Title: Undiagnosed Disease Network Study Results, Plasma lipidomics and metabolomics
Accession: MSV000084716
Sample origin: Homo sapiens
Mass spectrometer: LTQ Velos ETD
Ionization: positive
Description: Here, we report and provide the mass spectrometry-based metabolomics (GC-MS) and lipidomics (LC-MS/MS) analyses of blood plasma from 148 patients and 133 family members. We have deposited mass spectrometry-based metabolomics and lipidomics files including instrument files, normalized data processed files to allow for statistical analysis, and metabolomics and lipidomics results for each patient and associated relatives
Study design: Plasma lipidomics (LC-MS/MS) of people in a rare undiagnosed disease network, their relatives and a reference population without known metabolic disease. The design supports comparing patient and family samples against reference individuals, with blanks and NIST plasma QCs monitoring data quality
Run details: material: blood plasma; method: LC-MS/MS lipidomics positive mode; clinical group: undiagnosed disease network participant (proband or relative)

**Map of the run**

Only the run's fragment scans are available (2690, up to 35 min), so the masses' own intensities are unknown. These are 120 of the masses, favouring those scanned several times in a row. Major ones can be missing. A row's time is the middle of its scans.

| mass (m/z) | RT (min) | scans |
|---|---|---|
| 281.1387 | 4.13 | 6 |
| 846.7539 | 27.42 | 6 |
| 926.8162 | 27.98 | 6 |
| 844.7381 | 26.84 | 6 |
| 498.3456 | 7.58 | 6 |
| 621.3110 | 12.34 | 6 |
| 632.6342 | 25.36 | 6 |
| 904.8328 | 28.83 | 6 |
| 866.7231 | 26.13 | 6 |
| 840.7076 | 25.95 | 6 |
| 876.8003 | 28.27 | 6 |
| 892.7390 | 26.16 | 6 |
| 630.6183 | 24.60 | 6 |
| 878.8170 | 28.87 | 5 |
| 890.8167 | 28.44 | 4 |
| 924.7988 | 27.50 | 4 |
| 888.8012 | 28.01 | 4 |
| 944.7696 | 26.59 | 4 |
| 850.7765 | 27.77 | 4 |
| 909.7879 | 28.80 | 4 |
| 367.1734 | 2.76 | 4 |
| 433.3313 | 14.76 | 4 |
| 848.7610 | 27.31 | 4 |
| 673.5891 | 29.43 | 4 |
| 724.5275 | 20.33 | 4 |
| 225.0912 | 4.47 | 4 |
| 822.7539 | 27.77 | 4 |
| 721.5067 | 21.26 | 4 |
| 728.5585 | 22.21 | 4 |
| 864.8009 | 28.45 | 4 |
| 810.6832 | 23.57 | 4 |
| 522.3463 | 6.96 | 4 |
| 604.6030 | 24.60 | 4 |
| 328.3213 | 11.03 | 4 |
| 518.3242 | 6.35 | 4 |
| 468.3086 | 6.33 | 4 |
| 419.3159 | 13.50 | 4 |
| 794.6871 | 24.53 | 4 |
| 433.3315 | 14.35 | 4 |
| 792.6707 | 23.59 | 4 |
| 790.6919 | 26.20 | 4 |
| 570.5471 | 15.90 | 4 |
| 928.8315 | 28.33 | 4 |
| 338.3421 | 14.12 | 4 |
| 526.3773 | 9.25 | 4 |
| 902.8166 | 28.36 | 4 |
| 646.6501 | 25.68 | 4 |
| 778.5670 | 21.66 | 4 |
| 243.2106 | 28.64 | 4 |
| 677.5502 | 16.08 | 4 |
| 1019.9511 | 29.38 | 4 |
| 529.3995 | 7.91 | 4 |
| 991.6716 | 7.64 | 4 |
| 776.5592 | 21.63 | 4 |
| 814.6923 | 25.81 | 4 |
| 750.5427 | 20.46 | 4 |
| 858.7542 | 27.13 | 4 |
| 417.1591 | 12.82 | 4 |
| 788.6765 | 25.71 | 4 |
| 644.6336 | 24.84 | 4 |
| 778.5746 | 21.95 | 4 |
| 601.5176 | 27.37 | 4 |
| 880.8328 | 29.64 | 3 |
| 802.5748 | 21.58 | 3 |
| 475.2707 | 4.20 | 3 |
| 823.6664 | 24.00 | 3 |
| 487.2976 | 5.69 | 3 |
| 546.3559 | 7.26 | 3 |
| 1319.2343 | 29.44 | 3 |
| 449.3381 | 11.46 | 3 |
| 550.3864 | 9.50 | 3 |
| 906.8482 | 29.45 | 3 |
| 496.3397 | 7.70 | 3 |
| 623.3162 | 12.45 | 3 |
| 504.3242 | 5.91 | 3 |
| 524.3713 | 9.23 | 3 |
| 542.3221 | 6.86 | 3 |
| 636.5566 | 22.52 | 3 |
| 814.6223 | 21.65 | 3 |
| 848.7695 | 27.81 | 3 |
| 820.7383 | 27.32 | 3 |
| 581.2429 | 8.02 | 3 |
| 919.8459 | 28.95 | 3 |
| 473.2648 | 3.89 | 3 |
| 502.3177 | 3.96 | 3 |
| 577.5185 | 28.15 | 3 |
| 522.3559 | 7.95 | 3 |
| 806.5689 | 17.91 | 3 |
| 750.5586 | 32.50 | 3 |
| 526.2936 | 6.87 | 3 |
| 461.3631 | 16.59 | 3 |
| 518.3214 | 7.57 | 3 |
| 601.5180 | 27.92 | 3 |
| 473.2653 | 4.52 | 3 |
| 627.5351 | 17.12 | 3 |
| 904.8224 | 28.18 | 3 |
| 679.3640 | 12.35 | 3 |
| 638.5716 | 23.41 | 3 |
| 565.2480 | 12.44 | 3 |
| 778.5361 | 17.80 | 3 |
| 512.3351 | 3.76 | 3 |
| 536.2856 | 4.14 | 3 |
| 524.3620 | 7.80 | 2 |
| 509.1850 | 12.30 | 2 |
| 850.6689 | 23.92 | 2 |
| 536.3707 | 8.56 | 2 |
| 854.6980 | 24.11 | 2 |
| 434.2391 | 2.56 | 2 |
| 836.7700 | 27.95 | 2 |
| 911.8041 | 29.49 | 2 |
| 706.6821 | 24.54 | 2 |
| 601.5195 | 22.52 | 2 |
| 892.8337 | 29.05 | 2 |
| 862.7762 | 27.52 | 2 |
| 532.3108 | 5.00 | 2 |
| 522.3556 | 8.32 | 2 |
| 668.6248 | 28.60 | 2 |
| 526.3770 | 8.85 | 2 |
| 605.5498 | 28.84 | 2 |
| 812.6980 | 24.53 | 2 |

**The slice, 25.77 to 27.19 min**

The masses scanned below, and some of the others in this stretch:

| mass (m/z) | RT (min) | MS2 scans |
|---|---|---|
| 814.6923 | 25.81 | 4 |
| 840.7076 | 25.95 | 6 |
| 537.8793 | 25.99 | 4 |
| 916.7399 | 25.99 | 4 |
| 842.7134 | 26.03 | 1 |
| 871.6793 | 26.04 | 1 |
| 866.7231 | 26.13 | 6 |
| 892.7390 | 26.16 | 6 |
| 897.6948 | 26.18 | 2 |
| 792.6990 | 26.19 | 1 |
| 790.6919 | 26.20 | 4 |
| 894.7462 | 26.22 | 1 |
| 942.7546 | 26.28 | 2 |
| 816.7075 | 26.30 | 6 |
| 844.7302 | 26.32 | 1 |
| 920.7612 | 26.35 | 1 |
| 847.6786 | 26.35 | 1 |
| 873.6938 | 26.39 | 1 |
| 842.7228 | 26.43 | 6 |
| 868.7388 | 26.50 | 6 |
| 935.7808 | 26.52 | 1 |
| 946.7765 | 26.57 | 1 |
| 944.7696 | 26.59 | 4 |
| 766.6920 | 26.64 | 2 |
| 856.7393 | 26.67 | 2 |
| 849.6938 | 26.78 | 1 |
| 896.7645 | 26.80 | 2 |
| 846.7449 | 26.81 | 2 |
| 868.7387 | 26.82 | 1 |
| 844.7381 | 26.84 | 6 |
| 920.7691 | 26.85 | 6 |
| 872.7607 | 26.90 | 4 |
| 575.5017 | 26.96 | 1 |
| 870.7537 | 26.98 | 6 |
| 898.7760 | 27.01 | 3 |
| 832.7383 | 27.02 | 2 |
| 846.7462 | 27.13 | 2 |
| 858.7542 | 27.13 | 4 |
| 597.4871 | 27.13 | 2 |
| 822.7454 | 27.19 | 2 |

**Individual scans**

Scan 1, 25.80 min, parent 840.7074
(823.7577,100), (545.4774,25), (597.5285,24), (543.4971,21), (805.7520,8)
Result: Ion formula probably C53H94NO6+. Some main peaks are unassigned, so the spectrum may be mixed.

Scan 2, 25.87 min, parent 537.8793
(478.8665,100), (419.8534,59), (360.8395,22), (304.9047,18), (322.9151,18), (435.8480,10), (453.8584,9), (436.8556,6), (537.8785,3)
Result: Likely inorganic or metal-containing ion. Estimated probability 0.80.

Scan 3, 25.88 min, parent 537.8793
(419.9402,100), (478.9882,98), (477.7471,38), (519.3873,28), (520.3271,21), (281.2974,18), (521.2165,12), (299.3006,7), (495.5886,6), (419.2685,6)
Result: Likely inorganic or metal-containing ion. This scan alone may not settle the call. Estimated probability 0.78.

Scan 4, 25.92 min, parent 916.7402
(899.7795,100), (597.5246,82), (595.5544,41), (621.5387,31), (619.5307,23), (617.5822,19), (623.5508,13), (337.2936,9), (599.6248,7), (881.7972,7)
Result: Ion formula probably C59H98NO6+. Estimated probability 0.52.
Annotated peaks:
  597.5246: C40H69O3+
  619.5307: C39H71O5+
  621.5387: C46H69+

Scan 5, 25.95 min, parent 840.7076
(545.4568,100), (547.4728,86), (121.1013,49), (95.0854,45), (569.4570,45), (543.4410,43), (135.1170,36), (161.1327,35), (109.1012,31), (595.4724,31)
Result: Lipid: TG 50:6 (C53H90O6, [M+NH4]+).
Annotated peaks:
  95.0854: C7H11+
  109.1012: C8H13+
  121.1013: C9H13+
  135.1170: C10H15+
  161.1327: C12H17+
  543.4410: C35H59O4+
  545.4568: C35H61O4+
  547.4728: C35H63O4+
  569.4570: C37H61O4+
  595.4724: C39H63O4+

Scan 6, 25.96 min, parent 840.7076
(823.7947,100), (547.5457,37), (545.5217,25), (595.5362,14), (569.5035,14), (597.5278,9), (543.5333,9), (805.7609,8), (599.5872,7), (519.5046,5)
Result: Ion formula probably C53H94NO6+. Some main peaks are unassigned, so the spectrum may be mixed.

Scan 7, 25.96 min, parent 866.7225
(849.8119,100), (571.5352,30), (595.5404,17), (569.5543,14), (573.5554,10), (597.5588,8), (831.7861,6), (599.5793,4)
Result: Ion formula probably C55H96NO6+. This scan alone may not settle the call. Some main peaks are unassigned, so the spectrum may be mixed.

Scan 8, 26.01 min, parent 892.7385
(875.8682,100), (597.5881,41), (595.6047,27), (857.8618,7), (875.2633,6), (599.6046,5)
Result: Ion formula probably C57H98NO6+. This scan alone may not settle the call. Some main peaks are unassigned, so the spectrum may be mixed.

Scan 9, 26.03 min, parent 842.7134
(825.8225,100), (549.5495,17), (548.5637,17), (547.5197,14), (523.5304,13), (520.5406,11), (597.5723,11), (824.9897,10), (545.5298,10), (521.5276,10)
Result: Ion formula probably C53H94NO6+. The selected precursor is its M+2 isotope peak.

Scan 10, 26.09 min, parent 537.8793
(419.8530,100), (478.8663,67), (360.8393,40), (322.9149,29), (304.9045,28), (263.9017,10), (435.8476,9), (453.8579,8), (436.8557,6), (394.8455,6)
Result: Likely inorganic or metal-containing ion. Estimated probability 0.80.

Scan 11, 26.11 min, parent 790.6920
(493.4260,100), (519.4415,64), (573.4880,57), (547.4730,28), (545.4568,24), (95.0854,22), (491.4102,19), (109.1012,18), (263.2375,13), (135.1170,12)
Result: Lipid: TG 46:3 (C49H88O6, [M+NH4]+).
Annotated peaks:
  95.0854: C7H11+
  109.1012: C8H13+
  135.1170: C10H15+
  263.2375: C18H31O+
  491.4102: C31H55O4+
  493.4260: C31H57O4+
  519.4415: C33H59O4+
  545.4568: C35H61O4+
  547.4730: C35H63O4+
  573.4880: C37H65O4+

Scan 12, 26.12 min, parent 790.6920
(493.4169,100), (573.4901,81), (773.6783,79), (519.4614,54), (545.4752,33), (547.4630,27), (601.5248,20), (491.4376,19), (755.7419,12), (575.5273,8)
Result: Ion formula C49H92NO6+; adduct and structure open.

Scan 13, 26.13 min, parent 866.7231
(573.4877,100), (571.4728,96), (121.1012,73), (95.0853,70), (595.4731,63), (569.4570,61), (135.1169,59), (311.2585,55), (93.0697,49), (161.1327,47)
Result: triacylglycerol; TG 52:7; C55H92O6; [M+NH4]+.
Annotated peaks:
  93.0697: C7H9+
  95.0853: C7H11+
  121.1012: C9H13+
  135.1169: C10H15+
  161.1327: C12H17+
  311.2585: C19H35O3+
  569.4570: C37H61O4+
  571.4728: C37H63O4+
  573.4877: C37H65O4+
  595.4731: C39H63O4+

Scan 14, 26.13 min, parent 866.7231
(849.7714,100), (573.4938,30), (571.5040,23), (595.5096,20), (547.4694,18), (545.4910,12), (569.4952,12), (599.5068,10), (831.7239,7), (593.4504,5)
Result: Ion formula C55H96NO6+; adduct and structure open.

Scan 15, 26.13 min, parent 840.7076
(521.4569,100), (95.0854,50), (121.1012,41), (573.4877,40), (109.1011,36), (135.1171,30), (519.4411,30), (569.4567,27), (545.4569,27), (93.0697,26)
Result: [M+NH4]+ of TG 50:6, C53H90O6 (rule-based lipid annotation).
Annotated peaks:
  93.0697: C7H9+
  95.0854: C7H11+
  109.1011: C8H13+
  121.1012: C9H13+
  135.1171: C10H15+
  519.4411: C33H59O4+
  521.4569: C33H61O4+
  545.4569: C35H61O4+
  569.4567: C37H61O4+
  573.4877: C37H65O4+

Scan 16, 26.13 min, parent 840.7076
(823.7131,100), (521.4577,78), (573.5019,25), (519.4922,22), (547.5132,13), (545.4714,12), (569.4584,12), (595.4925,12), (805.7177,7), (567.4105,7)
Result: Ion formula probably C53H94NO6+.

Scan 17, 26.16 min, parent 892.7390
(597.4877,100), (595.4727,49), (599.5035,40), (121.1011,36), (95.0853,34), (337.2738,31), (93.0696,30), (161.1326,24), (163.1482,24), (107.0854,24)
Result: triacylglycerol; TG 54:8; C57H94O6; [M+NH4]+.
Annotated peaks:
  93.0696: C7H9+
  95.0853: C7H11+
  107.0854: C8H11+
  121.1011: C9H13+
  161.1326: C12H17+
  163.1482: C12H19+
  337.2738: C21H37O3+
  595.4727: C39H63O4+
  597.4877: C39H65O4+
  599.5035: C39H67O4+

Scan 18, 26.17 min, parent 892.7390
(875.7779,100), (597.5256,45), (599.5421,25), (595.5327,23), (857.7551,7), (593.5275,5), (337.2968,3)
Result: Ion formula probably C57H98NO6+. Some main peaks are unassigned, so the spectrum may be mixed.

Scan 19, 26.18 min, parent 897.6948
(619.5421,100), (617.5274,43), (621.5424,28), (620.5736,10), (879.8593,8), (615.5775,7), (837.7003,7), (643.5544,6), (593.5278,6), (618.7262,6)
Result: Comes out with scan 17, and together they fit one molecule, C57H94O6, as [M+NH4]+ there and [M+Na]+ here. That would make the ion C57H94NaO6+.
Annotated peaks:
  617.5274: C41H70NaO2+
  619.5421: C41H72NaO2+
  621.5424: C37H74NaO5+

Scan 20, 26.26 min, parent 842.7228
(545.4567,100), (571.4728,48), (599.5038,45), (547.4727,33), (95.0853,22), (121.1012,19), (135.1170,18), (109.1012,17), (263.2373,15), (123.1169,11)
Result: Level 3: TG 50:5 | C53H92O6 | [M+NH4]+.
Annotated peaks:
  95.0853: C7H11+
  109.1012: C8H13+
  121.1012: C9H13+
  123.1169: C9H15+
  135.1170: C10H15+
  263.2373: C18H31O+
  545.4567: C35H61O4+
  547.4727: C35H63O4+
  571.4728: C37H63O4+
  599.5038: C39H67O4+

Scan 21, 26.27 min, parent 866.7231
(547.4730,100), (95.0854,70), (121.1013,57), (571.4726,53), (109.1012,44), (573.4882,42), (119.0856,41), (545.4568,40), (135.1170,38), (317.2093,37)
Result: triacylglycerol; TG 52:7; C55H92O6; [M+NH4]+.
Annotated peaks:
  95.0854: C7H11+
  109.1012: C8H13+
  119.0856: C9H11+
  121.1013: C9H13+
  135.1170: C10H15+
  545.4568: C35H61O4+
  547.4730: C35H63O4+
  571.4726: C37H63O4+
  573.4882: C37H65O4+

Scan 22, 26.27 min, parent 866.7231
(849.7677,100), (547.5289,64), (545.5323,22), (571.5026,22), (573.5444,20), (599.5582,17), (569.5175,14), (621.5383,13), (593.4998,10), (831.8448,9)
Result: Ion formula probably C55H96NO6+.

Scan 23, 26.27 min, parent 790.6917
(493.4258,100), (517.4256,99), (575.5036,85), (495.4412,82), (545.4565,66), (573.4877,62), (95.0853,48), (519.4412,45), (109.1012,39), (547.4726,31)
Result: [M+NH4]+ of TG 46:3, C49H88O6 (rule-based lipid annotation).
Annotated peaks:
  95.0853: C7H11+
  109.1012: C8H13+
  493.4258: C31H57O4+
  495.4412: C31H59O4+
  517.4256: C33H57O4+
  519.4412: C33H59O4+
  545.4565: C35H61O4+
  547.4726: C35H63O4+
  573.4877: C37H65O4+
  575.5036: C37H67O4+

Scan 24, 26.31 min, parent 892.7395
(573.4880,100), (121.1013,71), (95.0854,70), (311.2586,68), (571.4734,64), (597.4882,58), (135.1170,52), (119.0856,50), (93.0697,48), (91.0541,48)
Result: Level 3: TG 54:8 | C57H94O6 | [M+NH4]+.
Annotated peaks:
  91.0541: C7H7+
  93.0697: C7H9+
  95.0854: C7H11+
  119.0856: C9H11+
  121.1013: C9H13+
  135.1170: C10H15+
  311.2586: C19H35O3+
  571.4734: C37H63O4+
  573.4880: C37H65O4+
  597.4882: C39H65O4+

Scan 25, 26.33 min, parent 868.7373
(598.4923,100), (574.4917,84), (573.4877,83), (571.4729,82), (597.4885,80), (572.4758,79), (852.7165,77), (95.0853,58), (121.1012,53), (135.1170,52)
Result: Lipid: TG 52:6 (C55H94O6, [M+NH4]+).
Annotated peaks:
  95.0853: C7H11+
  121.1012: C9H13+
  135.1170: C10H15+
  571.4729: C37H63O4+
  573.4877: C37H65O4+
  597.4885: C39H65O4+

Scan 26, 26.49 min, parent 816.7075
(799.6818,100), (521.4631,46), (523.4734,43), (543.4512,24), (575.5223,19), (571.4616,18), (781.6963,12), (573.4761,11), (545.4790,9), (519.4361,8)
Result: Ion formula C51H94NO6+; adduct and structure open. Estimated probability 0.99.
Annotated peaks:
  523.4734: C33H63O4+
  545.4790: C32H65O6+
  573.4761: C36H63NO4+•
  781.6963: C51H91NO4+•
  799.6818: C51H91O6+ loss of NH3

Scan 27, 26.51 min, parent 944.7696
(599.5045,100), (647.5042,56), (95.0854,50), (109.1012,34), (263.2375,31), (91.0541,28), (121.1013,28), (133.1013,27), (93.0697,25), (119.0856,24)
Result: Level 3: TG 58:10 | C61H98O6 | [M+NH4]+.
Annotated peaks:
  91.0541: C7H7+
  93.0697: C7H9+
  95.0854: C7H11+
  109.1012: C8H13+
  119.0856: C9H11+
  121.1013: C9H13+
  133.1013: C10H13+
  263.2375: C18H31O+
  599.5045: C39H67O4+
  647.5042: C43H67O4+

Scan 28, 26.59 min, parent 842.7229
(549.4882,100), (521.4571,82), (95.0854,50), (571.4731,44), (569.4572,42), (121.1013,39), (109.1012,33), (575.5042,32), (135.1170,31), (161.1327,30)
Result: Lipid: TG 50:5 (C53H92O6, [M+NH4]+).
Annotated peaks:
  95.0854: C7H11+
  109.1012: C8H13+
  121.1013: C9H13+
  135.1170: C10H15+
  161.1327: C12H17+
  521.4571: C33H61O4+
  549.4882: C35H65O4+
  569.4572: C37H61O4+
  571.4731: C37H63O4+
  575.5042: C37H67O4+

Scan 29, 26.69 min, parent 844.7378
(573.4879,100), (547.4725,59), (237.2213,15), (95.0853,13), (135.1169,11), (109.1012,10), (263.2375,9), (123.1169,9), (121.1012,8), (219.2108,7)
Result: triacylglycerol; TG 50:4; C53H94O6; [M+NH4]+.
Annotated peaks:
  95.0853: C7H11+
  109.1012: C8H13+
  121.1012: C9H13+
  123.1169: C9H15+
  135.1169: C10H15+
  219.2108: C16H27+
  237.2213: C16H29O+
  263.2375: C18H31O+
  547.4725: C35H63O4+
  573.4879: C37H65O4+

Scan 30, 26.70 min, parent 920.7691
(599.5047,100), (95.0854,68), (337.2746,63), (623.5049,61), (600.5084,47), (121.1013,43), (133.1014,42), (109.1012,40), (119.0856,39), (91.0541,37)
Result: triacylglycerol; TG 56:8; C59H98O6; [M+NH4]+.
Annotated peaks:
  91.0541: C7H7+
  95.0854: C7H11+
  109.1012: C8H13+
  119.0856: C9H11+
  121.1013: C9H13+
  133.1014: C10H13+
  337.2746: C21H37O3+
  599.5047: C39H67O4+
  623.5049: C41H67O4+

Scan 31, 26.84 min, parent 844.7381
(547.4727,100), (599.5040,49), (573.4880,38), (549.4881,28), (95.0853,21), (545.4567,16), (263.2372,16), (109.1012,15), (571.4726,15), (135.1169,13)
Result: Level 3: TG 50:4 | C53H94O6 | [M+NH4]+. Sum composition; the individual chains are not resolved.
Annotated peaks:
  95.0853: C7H11+
  109.1012: C8H13+
  135.1169: C10H15+
  263.2372: C18H31O+
  545.4567: C35H61O4+
  547.4727: C35H63O4+
  549.4881: C35H65O4+
  571.4726: C37H63O4+
  573.4880: C37H65O4+
  599.5040: C39H67O4+

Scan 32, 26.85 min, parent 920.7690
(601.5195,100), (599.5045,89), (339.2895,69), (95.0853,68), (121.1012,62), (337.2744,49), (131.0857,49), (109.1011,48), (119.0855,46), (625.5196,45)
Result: triacylglycerol; TG 56:8; C59H98O6; [M+NH4]+.
Annotated peaks:
  95.0853: C7H11+
  109.1011: C8H13+
  119.0855: C9H11+
  121.1012: C9H13+
  131.0857: C10H11+
  337.2744: C21H37O3+
  339.2895: C21H39O3+
  599.5045: C39H67O4+
  601.5195: C39H69O4+
  625.5196: C41H69O4+

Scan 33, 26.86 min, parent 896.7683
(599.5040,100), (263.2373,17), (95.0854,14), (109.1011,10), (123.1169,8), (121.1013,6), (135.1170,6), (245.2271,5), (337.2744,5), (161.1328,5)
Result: Lipid: TG 54:6 (C57H98O6, [M+NH4]+).
Annotated peaks:
  95.0854: C7H11+
  109.1011: C8H13+
  121.1013: C9H13+
  123.1169: C9H15+
  135.1170: C10H15+
  161.1328: C12H17+
  245.2271: C18H29+
  263.2373: C18H31O+
  337.2744: C21H37O3+
  599.5040: C39H67O4+

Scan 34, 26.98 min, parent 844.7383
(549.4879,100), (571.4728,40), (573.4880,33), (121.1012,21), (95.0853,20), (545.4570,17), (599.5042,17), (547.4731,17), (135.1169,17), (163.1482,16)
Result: Level 3: TG 50:4 | C53H94O6 | [M+NH4]+.
Annotated peaks:
  95.0853: C7H11+
  121.1012: C9H13+
  135.1169: C10H15+
  163.1482: C12H19+
  545.4570: C35H61O4+
  547.4731: C35H63O4+
  549.4879: C35H65O4+
  571.4728: C37H63O4+
  573.4880: C37H65O4+
  599.5042: C39H67O4+

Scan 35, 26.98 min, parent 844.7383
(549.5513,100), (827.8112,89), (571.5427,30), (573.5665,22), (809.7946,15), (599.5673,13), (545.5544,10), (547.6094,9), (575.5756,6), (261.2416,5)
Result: Ion formula probably C53H98NO6+.

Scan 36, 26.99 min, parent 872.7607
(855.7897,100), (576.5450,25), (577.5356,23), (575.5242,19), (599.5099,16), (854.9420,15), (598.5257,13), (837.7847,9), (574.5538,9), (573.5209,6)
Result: Ion formula probably C55H100NO6+. The selected precursor is its M+2 isotope peak.

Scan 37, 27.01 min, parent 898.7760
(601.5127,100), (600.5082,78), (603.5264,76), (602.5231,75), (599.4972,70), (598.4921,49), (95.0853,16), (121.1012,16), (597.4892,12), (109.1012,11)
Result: Ion formula C57H102NO6+; adduct and structure open. The selected precursor is its M+2 isotope peak.

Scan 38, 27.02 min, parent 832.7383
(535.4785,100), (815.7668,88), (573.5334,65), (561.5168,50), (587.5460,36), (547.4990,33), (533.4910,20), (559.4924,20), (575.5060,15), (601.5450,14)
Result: Ion formula C52H98NO6+; adduct and structure open.

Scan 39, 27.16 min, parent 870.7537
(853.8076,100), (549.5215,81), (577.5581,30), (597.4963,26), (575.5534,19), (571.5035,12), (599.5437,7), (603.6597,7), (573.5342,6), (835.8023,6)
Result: Ion formula probably C55H100NO6+.

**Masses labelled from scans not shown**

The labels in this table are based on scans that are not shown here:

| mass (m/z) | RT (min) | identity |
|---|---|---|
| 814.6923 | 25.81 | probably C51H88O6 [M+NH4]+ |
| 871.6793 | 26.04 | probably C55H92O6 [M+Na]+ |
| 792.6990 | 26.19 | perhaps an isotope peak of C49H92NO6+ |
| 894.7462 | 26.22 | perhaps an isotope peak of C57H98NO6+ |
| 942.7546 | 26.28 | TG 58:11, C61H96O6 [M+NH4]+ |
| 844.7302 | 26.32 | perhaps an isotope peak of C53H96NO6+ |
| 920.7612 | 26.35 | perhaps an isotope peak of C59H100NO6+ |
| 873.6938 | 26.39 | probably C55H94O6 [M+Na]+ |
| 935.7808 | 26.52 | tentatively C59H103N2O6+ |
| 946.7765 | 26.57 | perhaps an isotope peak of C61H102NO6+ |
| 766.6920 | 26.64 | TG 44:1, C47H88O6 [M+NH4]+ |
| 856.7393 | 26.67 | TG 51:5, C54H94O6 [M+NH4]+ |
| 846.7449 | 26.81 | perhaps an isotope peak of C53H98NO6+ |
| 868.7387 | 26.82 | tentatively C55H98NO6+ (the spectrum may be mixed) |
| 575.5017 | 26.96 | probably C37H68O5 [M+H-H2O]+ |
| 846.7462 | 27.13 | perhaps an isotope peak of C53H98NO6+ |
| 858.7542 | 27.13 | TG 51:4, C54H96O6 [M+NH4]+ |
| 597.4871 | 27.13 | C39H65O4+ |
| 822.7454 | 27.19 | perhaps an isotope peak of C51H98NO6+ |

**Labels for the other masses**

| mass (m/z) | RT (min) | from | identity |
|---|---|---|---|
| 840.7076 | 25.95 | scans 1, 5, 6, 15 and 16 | TG 50:6, C53H90O6 [M+NH4]+ |
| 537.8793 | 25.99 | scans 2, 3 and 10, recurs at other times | probably an inorganic or metal-containing ion (perhaps background, or a peak's tail) |
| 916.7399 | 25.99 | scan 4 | tentatively C59H98NO6+ |
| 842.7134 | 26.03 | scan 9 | perhaps an isotope peak of C53H94NO6+ |
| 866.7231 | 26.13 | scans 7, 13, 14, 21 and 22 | TG 52:7, C55H92O6 [M+NH4]+ |
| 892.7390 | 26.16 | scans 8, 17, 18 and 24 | TG 54:8, C57H94O6 [M+NH4]+ |
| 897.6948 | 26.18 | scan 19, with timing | probably [M+Na]+ of the molecule that gives 892.7390 (TG 54:8) |
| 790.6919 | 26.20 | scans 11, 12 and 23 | TG 46:3, C49H88O6 [M+NH4]+ |
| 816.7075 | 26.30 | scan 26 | C51H94NO6+ |
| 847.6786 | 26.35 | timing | probably [M+Na]+ of the molecule that gives 842.7228 (TG 50:5) |
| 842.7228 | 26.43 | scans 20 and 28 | TG 50:5, C53H92O6 [M+NH4]+ |
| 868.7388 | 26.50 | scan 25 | TG 52:6, C55H94O6 [M+NH4]+ |
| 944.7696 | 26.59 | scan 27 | TG 58:10, C61H98O6 [M+NH4]+ |
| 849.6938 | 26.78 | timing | probably [M+Na]+ of the molecule that gives 844.7381 (TG 50:4) |
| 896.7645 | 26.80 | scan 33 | TG 54:6, C57H98O6 [M+NH4]+ |
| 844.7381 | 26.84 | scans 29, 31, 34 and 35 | TG 50:4, C53H94O6 [M+NH4]+ |
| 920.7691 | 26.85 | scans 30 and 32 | TG 56:8, C59H98O6 [M+NH4]+ |
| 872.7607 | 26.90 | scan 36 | perhaps an isotope peak of C55H100NO6+ |
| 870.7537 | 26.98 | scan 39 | tentatively C55H100NO6+ |
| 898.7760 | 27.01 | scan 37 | perhaps an isotope peak of C57H102NO6+ |
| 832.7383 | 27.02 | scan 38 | probably C52H98NO6+ |

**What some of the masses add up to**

- At 26.16 min, 2 masses probably come from one molecule, TG 54:8 (C57H94O6): 892.7390 [M+NH4]+ and 897.6948 [M+Na]+.
- At 26.43 min, 2 masses probably come from one molecule, TG 50:5 (C53H92O6): 842.7228 [M+NH4]+ and 847.6786 [M+Na]+.
- At 26.84 min, 2 masses probably come from one molecule, TG 50:4 (C53H94O6): 844.7381 [M+NH4]+ and 849.6938 [M+Na]+.